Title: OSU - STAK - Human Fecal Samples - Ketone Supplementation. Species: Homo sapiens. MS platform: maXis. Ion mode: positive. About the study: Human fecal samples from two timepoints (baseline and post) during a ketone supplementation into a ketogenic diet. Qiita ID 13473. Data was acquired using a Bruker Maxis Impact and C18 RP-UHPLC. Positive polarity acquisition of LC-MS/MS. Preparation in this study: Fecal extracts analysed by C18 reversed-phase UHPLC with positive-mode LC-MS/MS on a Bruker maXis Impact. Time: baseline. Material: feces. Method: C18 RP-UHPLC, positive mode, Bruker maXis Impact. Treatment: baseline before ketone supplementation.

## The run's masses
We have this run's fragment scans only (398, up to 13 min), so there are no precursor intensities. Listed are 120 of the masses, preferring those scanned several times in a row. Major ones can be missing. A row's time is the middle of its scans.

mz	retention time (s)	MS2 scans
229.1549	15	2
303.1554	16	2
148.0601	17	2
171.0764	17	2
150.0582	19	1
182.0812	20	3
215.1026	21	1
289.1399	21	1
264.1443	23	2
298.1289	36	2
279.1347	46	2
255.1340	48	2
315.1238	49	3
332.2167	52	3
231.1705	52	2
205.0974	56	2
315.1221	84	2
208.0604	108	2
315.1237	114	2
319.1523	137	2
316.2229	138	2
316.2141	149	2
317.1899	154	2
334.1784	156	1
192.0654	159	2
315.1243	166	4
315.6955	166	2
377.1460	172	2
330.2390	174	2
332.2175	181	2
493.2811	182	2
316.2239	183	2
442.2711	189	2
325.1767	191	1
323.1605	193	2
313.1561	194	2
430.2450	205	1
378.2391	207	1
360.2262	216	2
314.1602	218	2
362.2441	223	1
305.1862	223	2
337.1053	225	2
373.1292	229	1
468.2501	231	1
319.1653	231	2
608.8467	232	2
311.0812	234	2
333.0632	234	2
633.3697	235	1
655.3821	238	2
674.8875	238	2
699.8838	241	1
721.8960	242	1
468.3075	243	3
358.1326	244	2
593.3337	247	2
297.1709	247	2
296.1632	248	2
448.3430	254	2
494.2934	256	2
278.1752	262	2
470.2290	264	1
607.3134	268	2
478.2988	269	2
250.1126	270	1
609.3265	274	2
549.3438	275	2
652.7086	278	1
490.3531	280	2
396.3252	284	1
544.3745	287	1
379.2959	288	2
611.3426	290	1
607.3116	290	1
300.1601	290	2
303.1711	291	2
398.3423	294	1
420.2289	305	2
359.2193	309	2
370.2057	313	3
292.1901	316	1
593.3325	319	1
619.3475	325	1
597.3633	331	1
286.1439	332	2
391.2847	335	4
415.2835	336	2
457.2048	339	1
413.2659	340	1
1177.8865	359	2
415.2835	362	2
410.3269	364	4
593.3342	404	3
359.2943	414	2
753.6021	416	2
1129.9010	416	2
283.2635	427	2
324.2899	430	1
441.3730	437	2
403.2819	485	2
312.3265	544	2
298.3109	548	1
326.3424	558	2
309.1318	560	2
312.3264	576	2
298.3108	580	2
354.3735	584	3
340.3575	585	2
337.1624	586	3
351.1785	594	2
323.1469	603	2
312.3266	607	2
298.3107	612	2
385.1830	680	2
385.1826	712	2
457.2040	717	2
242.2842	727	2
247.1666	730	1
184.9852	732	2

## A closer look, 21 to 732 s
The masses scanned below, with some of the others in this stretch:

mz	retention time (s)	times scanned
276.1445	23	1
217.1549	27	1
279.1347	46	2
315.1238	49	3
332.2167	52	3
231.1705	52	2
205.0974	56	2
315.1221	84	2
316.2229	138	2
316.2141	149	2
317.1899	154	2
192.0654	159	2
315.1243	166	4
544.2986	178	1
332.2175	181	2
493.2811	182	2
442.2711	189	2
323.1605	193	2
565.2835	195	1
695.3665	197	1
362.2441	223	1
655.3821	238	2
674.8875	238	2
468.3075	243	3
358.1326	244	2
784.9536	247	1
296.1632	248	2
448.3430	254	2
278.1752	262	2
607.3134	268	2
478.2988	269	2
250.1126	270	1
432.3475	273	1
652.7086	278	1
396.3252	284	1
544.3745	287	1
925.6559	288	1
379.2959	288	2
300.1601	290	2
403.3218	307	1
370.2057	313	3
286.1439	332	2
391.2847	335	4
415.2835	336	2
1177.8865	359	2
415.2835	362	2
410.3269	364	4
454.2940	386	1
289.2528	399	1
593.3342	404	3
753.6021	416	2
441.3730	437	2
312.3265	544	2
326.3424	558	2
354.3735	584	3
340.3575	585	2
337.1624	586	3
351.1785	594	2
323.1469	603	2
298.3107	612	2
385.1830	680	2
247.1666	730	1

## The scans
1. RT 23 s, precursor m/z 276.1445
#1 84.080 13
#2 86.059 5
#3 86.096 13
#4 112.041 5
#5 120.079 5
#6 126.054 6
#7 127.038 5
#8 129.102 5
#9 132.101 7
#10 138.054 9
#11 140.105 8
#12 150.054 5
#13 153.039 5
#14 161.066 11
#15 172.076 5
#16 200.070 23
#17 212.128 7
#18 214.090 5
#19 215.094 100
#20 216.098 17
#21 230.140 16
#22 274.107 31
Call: Ion formula probably C12H22NO6+. Another ion of the same compound would help confirm this. Some main peaks are unassigned, so the spectrum may be mixed.

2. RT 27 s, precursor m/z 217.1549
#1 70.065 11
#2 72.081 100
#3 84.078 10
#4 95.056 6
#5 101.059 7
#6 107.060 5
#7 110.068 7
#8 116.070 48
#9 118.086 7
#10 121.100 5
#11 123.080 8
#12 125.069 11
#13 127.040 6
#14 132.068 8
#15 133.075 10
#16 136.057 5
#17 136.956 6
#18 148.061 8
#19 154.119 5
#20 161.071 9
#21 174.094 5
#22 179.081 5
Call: C10H21N2O3+; most likely C10H20N2O3 as [M+H]+. No structure assigned.
Candidates for C10H20N2O3 [M+H]+, with the chance of each: 0.16 Valylvaline, CC(C)C(N)C(=O)NC(C(=O)O)C(C)C; 0.84 not listed
Fragment ions: 70.065 C4H8N+; 72.081 C4H10N+; 101.059 C5H9O2+; 107.060 C6H7N2+; 116.070 C5H10NO2+; 118.086 C5H12NO2+; 123.080 C8H11O+; 133.075 C8H9N2+

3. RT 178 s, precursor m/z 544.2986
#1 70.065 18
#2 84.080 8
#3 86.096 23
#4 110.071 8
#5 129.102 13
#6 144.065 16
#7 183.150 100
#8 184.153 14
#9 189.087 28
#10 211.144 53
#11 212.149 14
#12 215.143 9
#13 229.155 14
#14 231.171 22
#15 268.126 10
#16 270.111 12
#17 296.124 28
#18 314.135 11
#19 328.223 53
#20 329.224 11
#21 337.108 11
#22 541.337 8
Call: Ion formula probably C24H42N5O9+.
Fragment ions: 70.065 C4H8N+; 84.080 C5H10N+; 86.096 C5H12N+; 110.071 C5H8N3+; 129.102 C6H13N2O+; 144.065 C6H10NO3+; 189.087 C7H13N2O4+; 211.144 C11H19N2O2+; 215.143 C15H19O+; 229.155 C11H21N2O3+; 270.111 C16H16NO3+; 296.124 C13H18N3O5+; 314.135 C13H20N3O6+; 328.223 C16H30N3O4+

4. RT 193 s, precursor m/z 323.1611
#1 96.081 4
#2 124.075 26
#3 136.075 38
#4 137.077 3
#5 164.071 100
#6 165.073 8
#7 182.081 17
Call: Ion formula probably C16H23N2O5+.
Fragment ions: 96.081 C6H10N+; 124.075 C7H10NO+; 136.075 C8H10NO+; 164.071 C9H10NO2+; 182.081 C9H12NO3+

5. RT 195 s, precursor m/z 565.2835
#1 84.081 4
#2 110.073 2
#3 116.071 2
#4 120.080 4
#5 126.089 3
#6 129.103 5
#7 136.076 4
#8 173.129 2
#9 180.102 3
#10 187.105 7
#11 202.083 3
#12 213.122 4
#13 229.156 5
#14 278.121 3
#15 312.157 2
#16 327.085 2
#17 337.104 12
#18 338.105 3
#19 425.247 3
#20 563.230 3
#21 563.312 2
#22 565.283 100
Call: Low-mass fragments fit 136.076 C8H10NO+.

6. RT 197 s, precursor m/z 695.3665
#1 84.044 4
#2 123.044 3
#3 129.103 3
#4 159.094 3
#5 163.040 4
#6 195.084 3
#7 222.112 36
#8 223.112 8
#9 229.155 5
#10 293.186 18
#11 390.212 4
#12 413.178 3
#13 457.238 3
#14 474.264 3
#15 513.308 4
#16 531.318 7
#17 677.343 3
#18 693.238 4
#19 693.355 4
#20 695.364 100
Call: C37H51N4O9+; most likely C37H50N4O9 as [M+H]+. No structure assigned. Likely class: Phenols.
Candidates for C37H50N4O9 [M+H]+, with the chance of each: 0.19 NCCCN(CCCCN(CCCNC(=O)CCc1ccc(O)c(O)c1)C(=O)CCc1ccc(O)c(O)c1)C(=O)CCc1ccc(O)c(O)c1; 0.19 O=C(CCc1ccc(O)c(O)c1)NCCCNCCCCN(CCCNC(=O)CCc1ccc(O)c(O)c1)C(=O)CCc1ccc(O)c(O)c1 (in silico); 0.62 not listed
Fragment ions: 84.044 C4H6NO+; 123.044 C7H7O2+; 222.112 C12H16NO3+; 223.112 C16H15O+; 229.155 C11H21N2O3+; 293.186 C16H25N2O3+; 390.212 C18H32NO8+; 457.238 C30H33O4+; 474.264 C30H36NO4+; 531.318 C28H43N4O6+; 695.364 C37H51N4O9+ precursor

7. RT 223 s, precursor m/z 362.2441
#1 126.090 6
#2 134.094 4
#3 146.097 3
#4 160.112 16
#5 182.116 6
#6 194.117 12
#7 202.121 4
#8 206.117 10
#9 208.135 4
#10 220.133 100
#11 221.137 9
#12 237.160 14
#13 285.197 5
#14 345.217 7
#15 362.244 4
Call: Formula C20H31N3O3 ([M+H]+), rings plus double bonds: 7. No structure assigned.
Fragment ions: 126.090 C7H12NO+; 160.112 C11H14N+; 194.117 C11H16NO2+; 206.117 C12H16NO2+; 220.133 C13H18NO2+; 237.160 C13H21N2O2+; 285.197 C18H25N2O+; 345.217 C20H29N2O3+; 362.244 C20H32N3O3+ precursor

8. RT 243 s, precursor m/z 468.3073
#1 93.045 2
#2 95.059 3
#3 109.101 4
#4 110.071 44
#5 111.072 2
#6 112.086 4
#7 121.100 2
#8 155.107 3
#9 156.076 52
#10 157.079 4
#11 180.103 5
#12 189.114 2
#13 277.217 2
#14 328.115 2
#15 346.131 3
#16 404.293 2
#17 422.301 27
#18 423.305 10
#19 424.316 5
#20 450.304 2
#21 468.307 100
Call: C24H42N3O6+; most likely C24H41N3O6 as [M+H]+. No structure assigned.
Fragment ions: 109.101 C8H13+; 110.071 C5H8N3+; 112.086 C5H10N3+; 121.100 C9H13+; 155.107 C9H15O2+; 156.076 C6H10N3O2+; 277.217 C18H29O2+; 422.301 C23H40N3O4+; 424.316 C23H42N3O4+; 468.307 C24H42N3O6+ precursor

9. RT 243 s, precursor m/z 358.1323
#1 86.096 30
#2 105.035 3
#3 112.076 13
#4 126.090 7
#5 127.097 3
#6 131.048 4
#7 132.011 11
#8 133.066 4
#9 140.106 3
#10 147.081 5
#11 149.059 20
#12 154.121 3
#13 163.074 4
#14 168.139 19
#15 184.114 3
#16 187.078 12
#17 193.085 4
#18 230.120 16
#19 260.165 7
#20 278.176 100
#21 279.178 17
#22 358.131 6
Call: C16H24NO6S+; most likely C16H23NO6S as [M+H]+. No structure assigned.
Candidates for C16H23NO6S [M+H]+, with the chance of each: 0.42 Desmethyltetrahydropiperine sulfate, O=C(CCCCc1ccc(O)c(OS(=O)(=O)O)c1)N1CCCCC1; 0.07 O=C(CCCCc1ccc(OS(=O)(=O)O)c(O)c1)N1CCCCC1 (in silico); 0.51 not listed
Fragment ions: 86.096 C5H12N+; 112.076 C6H10NO+; 131.048 C9H7O+; 132.011 C4H6NO2S+; 147.081 C10H11O+; 149.059 C9H9O2+; 168.139 C10H18NO+; 187.078 C9H15O2S+; 230.120 C11H20NO2S+; 358.131 C16H24NO6S+ precursor

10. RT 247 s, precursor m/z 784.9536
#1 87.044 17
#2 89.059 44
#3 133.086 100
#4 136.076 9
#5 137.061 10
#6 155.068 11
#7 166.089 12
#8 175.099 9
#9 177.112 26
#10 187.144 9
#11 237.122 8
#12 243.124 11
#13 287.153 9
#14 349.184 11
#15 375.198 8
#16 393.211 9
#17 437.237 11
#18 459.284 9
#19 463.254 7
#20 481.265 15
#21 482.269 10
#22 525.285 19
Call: Low-mass fragments fit 136.076 C8H10NO+, 133.086 C6H13O3+, 89.059 C4H9O2+, 87.044 C4H7O2+.

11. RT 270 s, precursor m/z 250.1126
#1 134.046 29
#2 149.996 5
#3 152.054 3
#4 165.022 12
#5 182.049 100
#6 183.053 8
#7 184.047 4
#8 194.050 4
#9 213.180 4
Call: C11H16N5S+; most likely C11H15N5S as [M+H]+. No structure assigned. Likely class: Imidazopyrimidines.
Candidates for C11H15N5S [M+H]+, with the chance of each: 0.34 N-(3-methylbut-2-enyl)-2-methylsulfanyl-7H-purin-6-amine, CSc1nc(NCC=C(C)C)c2[nH]cnc2n1; 0.66 not listed
Fragment ions: 134.046 C5H4N5+; 165.022 C6H5N4S+; 182.049 C6H8N5S+

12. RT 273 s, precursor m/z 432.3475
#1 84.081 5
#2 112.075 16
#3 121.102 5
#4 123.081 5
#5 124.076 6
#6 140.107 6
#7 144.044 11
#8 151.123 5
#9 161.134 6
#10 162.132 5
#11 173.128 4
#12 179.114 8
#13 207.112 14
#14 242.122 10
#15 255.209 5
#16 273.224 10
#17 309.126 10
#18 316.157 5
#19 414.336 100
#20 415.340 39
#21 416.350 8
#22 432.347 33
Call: The ion is C27H46NO3+.
Fragment ions: 84.081 C5H10N+; 112.075 C6H10NO+; 123.081 C8H11O+; 140.107 C8H14NO+; 144.044 C9H6NO+; 255.209 C19H27+; 414.336 C27H44NO2+; 432.347 C27H46NO3+ precursor

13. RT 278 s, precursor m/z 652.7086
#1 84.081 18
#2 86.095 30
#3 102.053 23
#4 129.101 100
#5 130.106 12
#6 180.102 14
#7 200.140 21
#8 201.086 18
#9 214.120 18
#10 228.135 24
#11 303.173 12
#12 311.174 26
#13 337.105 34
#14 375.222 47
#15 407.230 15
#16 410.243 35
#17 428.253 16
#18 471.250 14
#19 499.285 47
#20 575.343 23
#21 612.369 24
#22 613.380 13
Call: Low-mass fragments fit 84.081 C5H10N+.

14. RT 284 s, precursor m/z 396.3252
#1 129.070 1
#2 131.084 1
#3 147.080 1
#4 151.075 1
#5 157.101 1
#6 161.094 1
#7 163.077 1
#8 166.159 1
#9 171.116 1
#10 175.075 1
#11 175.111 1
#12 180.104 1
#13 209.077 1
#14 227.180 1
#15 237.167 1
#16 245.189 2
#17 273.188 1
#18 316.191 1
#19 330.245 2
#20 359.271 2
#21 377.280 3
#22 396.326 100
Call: Low-mass fragments fit 171.116 C13H15+, 166.159 C11H20N+, 157.101 C12H13+, 129.070 C10H9+.

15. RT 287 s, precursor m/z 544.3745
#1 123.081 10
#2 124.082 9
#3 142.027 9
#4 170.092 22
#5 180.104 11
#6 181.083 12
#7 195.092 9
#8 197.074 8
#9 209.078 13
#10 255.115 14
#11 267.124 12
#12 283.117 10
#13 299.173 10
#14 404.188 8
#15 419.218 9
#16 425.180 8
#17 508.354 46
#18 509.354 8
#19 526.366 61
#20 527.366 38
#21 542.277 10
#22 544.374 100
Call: C31H50N3O5+; most likely C31H49N3O5 as [M+H]+. No structure assigned.

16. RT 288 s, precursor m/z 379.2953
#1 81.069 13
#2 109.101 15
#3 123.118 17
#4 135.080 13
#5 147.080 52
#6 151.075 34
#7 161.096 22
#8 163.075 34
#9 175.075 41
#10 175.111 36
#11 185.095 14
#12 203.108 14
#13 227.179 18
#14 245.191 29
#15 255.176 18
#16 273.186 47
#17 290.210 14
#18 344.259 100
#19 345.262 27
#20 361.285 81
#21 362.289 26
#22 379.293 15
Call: Ion formula probably C22H39N2O3+.
Fragment ions: 81.069 C6H9+; 109.101 C8H13+; 123.118 C9H15+; 135.080 C9H11O+; 147.080 C10H11O+; 151.075 C9H11O2+; 161.096 C11H13O+; 163.075 C10H11O2+; 175.075 C11H11O2+; 175.111 C12H15O+; 290.210 C18H28NO2+; 344.259 C22H34NO2+; 361.285 C22H37N2O2+; 379.293 C22H39N2O3+ precursor

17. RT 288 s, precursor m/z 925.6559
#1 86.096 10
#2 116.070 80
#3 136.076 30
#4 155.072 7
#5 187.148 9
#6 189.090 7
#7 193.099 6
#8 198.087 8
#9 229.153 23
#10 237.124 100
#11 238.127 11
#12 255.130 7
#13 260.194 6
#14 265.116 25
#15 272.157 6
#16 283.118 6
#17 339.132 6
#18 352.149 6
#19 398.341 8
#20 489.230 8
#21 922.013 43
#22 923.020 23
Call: Low-mass fragments fit 116.070 C5H10NO2+, 86.096 C5H12N+.

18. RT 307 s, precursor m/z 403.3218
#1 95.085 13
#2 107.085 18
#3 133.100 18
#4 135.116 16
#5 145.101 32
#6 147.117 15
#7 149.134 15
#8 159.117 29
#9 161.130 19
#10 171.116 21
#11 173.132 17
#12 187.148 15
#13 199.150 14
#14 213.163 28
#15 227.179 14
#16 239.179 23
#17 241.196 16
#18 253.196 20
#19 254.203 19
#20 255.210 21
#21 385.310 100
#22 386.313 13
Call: The ion is C26H43O3+. Likely class: Steroids and steroid derivatives.
Fragment ions: 95.085 C7H11+; 107.085 C8H11+; 133.100 C10H13+; 135.116 C10H15+; 145.101 C11H13+; 147.117 C11H15+; 159.117 C12H15+; 171.116 C13H15+; 173.132 C13H17+; 187.148 C14H19+; 213.163 C16H21+; 227.179 C17H23+; 254.203 C19H26+•; 255.210 C19H27+; 385.310 C26H41O2+

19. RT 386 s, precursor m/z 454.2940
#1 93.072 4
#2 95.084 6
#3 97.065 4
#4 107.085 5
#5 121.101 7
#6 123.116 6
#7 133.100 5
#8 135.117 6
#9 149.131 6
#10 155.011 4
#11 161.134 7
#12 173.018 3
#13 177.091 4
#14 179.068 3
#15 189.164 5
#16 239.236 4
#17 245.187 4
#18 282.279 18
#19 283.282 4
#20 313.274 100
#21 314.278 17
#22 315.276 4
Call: LPE 16:0, C21H44NO7P, [M+H]+; lysophosphatidylethanolamine by its class-specific fragments. The spectrum gives chain length, not branching or attachment site.
Fragment ions: 97.065 C6H9O+; 107.085 C8H11+; 121.101 C9H13+; 123.116 C9H15+; 135.117 C10H15+; 189.164 C14H21+; 282.279 C18H36NO+; 313.274 C19H37O3+

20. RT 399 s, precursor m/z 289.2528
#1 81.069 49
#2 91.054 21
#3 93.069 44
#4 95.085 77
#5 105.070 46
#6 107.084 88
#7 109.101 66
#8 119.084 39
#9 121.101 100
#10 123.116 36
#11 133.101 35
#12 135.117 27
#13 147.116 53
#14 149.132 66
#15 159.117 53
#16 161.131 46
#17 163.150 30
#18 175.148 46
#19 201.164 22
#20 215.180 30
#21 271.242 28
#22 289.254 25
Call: The ion is C20H33O+.
Fragment ions: 81.069 C6H9+; 91.054 C7H7+; 93.069 C7H9+; 95.085 C7H11+; 105.070 C8H9+; 107.084 C8H11+; 109.101 C8H13+; 121.101 C9H13+; 123.116 C9H15+; 133.101 C10H13+; 135.117 C10H15+; 147.116 C11H15+; 149.132 C11H17+; 159.117 C12H15+; 161.131 C12H17+; 175.148 C13H19+; 201.164 C15H21+; 271.242 C20H31+; 289.254 C20H33O+ precursor

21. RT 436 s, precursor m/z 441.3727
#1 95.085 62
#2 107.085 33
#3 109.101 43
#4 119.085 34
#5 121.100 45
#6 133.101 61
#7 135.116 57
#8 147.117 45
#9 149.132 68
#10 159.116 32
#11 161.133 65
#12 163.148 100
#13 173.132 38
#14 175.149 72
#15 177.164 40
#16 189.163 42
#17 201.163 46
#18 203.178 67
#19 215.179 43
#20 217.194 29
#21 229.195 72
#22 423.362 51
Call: [M+H]+ of Soyaspongenol C (C30H48O2); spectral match. CC1(C)C=CC2(C)CCC3(C)C(=CCC4C5(C)CCC(O)C(C)(CO)C5CCC43C)C2C1 Regioisomers cannot be ruled out by MS2.
Fragment ions: 95.085 C7H11+; 107.085 C8H11+; 109.101 C8H13+; 119.085 C9H11+; 133.101 C10H13+; 135.116 C10H15+; 147.117 C11H15+; 149.132 C11H17+; 159.116 C12H15+; 163.148 C12H19+; 173.132 C13H17+; 177.164 C13H21+; 189.163 C14H21+; 201.163 C15H21+; 203.178 C15H23+; 215.179 C16H23+; 217.194 C16H25+; 229.195 C17H25+; 423.362 C30H47O+

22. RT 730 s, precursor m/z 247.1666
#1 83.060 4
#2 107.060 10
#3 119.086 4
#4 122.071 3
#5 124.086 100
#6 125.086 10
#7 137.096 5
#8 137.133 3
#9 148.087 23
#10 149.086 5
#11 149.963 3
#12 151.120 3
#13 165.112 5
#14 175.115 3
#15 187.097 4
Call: Ion formula probably C12H19N6+.
Fragment ions: 83.060 C4H7N2+; 107.060 C6H7N2+; 124.086 C6H10N3+; 148.087 C8H10N3+; 187.097 C10H11N4+

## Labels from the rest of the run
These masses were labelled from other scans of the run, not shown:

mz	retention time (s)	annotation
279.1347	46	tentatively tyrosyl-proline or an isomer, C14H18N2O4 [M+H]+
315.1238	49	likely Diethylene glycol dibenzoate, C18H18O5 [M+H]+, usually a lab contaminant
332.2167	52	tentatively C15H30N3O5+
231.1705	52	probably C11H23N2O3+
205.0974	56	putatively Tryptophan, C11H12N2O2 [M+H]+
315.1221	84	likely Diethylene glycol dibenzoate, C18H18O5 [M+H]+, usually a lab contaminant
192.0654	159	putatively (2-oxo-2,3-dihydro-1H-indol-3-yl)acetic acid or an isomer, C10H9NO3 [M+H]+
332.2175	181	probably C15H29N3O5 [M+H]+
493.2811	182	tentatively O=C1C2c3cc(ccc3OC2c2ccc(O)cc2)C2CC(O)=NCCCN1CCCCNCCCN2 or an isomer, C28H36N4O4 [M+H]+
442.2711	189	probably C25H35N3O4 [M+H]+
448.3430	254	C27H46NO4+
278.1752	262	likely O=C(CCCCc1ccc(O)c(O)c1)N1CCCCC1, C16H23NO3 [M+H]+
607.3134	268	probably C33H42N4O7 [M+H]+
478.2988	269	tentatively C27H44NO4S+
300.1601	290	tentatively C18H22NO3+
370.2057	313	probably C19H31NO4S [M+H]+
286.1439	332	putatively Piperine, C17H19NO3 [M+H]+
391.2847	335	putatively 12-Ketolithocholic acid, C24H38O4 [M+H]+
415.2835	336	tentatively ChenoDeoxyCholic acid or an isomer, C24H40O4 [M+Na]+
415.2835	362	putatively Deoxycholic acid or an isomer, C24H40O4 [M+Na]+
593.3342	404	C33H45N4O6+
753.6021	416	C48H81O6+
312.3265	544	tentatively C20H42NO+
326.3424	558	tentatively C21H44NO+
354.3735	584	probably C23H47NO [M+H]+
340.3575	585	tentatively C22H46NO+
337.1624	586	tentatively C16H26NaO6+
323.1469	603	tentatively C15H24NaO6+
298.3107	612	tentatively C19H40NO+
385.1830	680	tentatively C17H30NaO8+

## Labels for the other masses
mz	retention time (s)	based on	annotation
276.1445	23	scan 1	tentatively C12H22NO6+ (the spectrum may be mixed)
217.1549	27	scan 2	probably C10H20N2O3 [M+H]+
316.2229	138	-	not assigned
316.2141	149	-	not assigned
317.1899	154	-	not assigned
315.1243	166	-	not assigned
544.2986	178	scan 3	tentatively C24H42N5O9+
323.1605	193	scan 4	tentatively C16H23N2O5+
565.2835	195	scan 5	not assigned
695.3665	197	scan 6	probably C37H50N4O9 [M+H]+
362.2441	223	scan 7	probably C20H31N3O3 [M+H]+
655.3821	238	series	probably a PEG-type polymer or detergent, in a series 44.026 Da apart in neutral mass
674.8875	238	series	probably a PEG-type polymer or detergent, in a series 44.026 Da apart in neutral mass
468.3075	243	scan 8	probably C24H41N3O6 [M+H]+
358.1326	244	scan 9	probably C16H23NO6S [M+H]+
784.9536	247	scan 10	not assigned
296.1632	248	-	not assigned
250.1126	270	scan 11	probably C11H15N5S [M+H]+
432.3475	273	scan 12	C27H46NO3+
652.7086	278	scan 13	not assigned
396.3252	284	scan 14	not assigned
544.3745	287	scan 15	probably C31H49N3O5 [M+H]+
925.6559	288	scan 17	not assigned
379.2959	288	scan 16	tentatively C22H39N2O3+
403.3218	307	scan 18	C26H43O3+
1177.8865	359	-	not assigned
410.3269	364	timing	probably [M+NH4]+ of the molecule that gives 415.2835 (putatively Deoxycholic acid or an isomer)
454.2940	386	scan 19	LPE 16:0, C21H44NO7P [M+H]+
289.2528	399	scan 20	C20H33O+
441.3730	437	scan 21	putatively Soyaspongenol C, C30H48O2 [M+H]+
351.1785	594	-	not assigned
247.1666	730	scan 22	tentatively C12H19N6+

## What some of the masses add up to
- At 362 s, 2 masses probably come from one molecule, putatively Deoxycholic acid or an isomer (C24H40O4): 415.2835 [M+Na]+ and 410.3269 [M+NH4]+.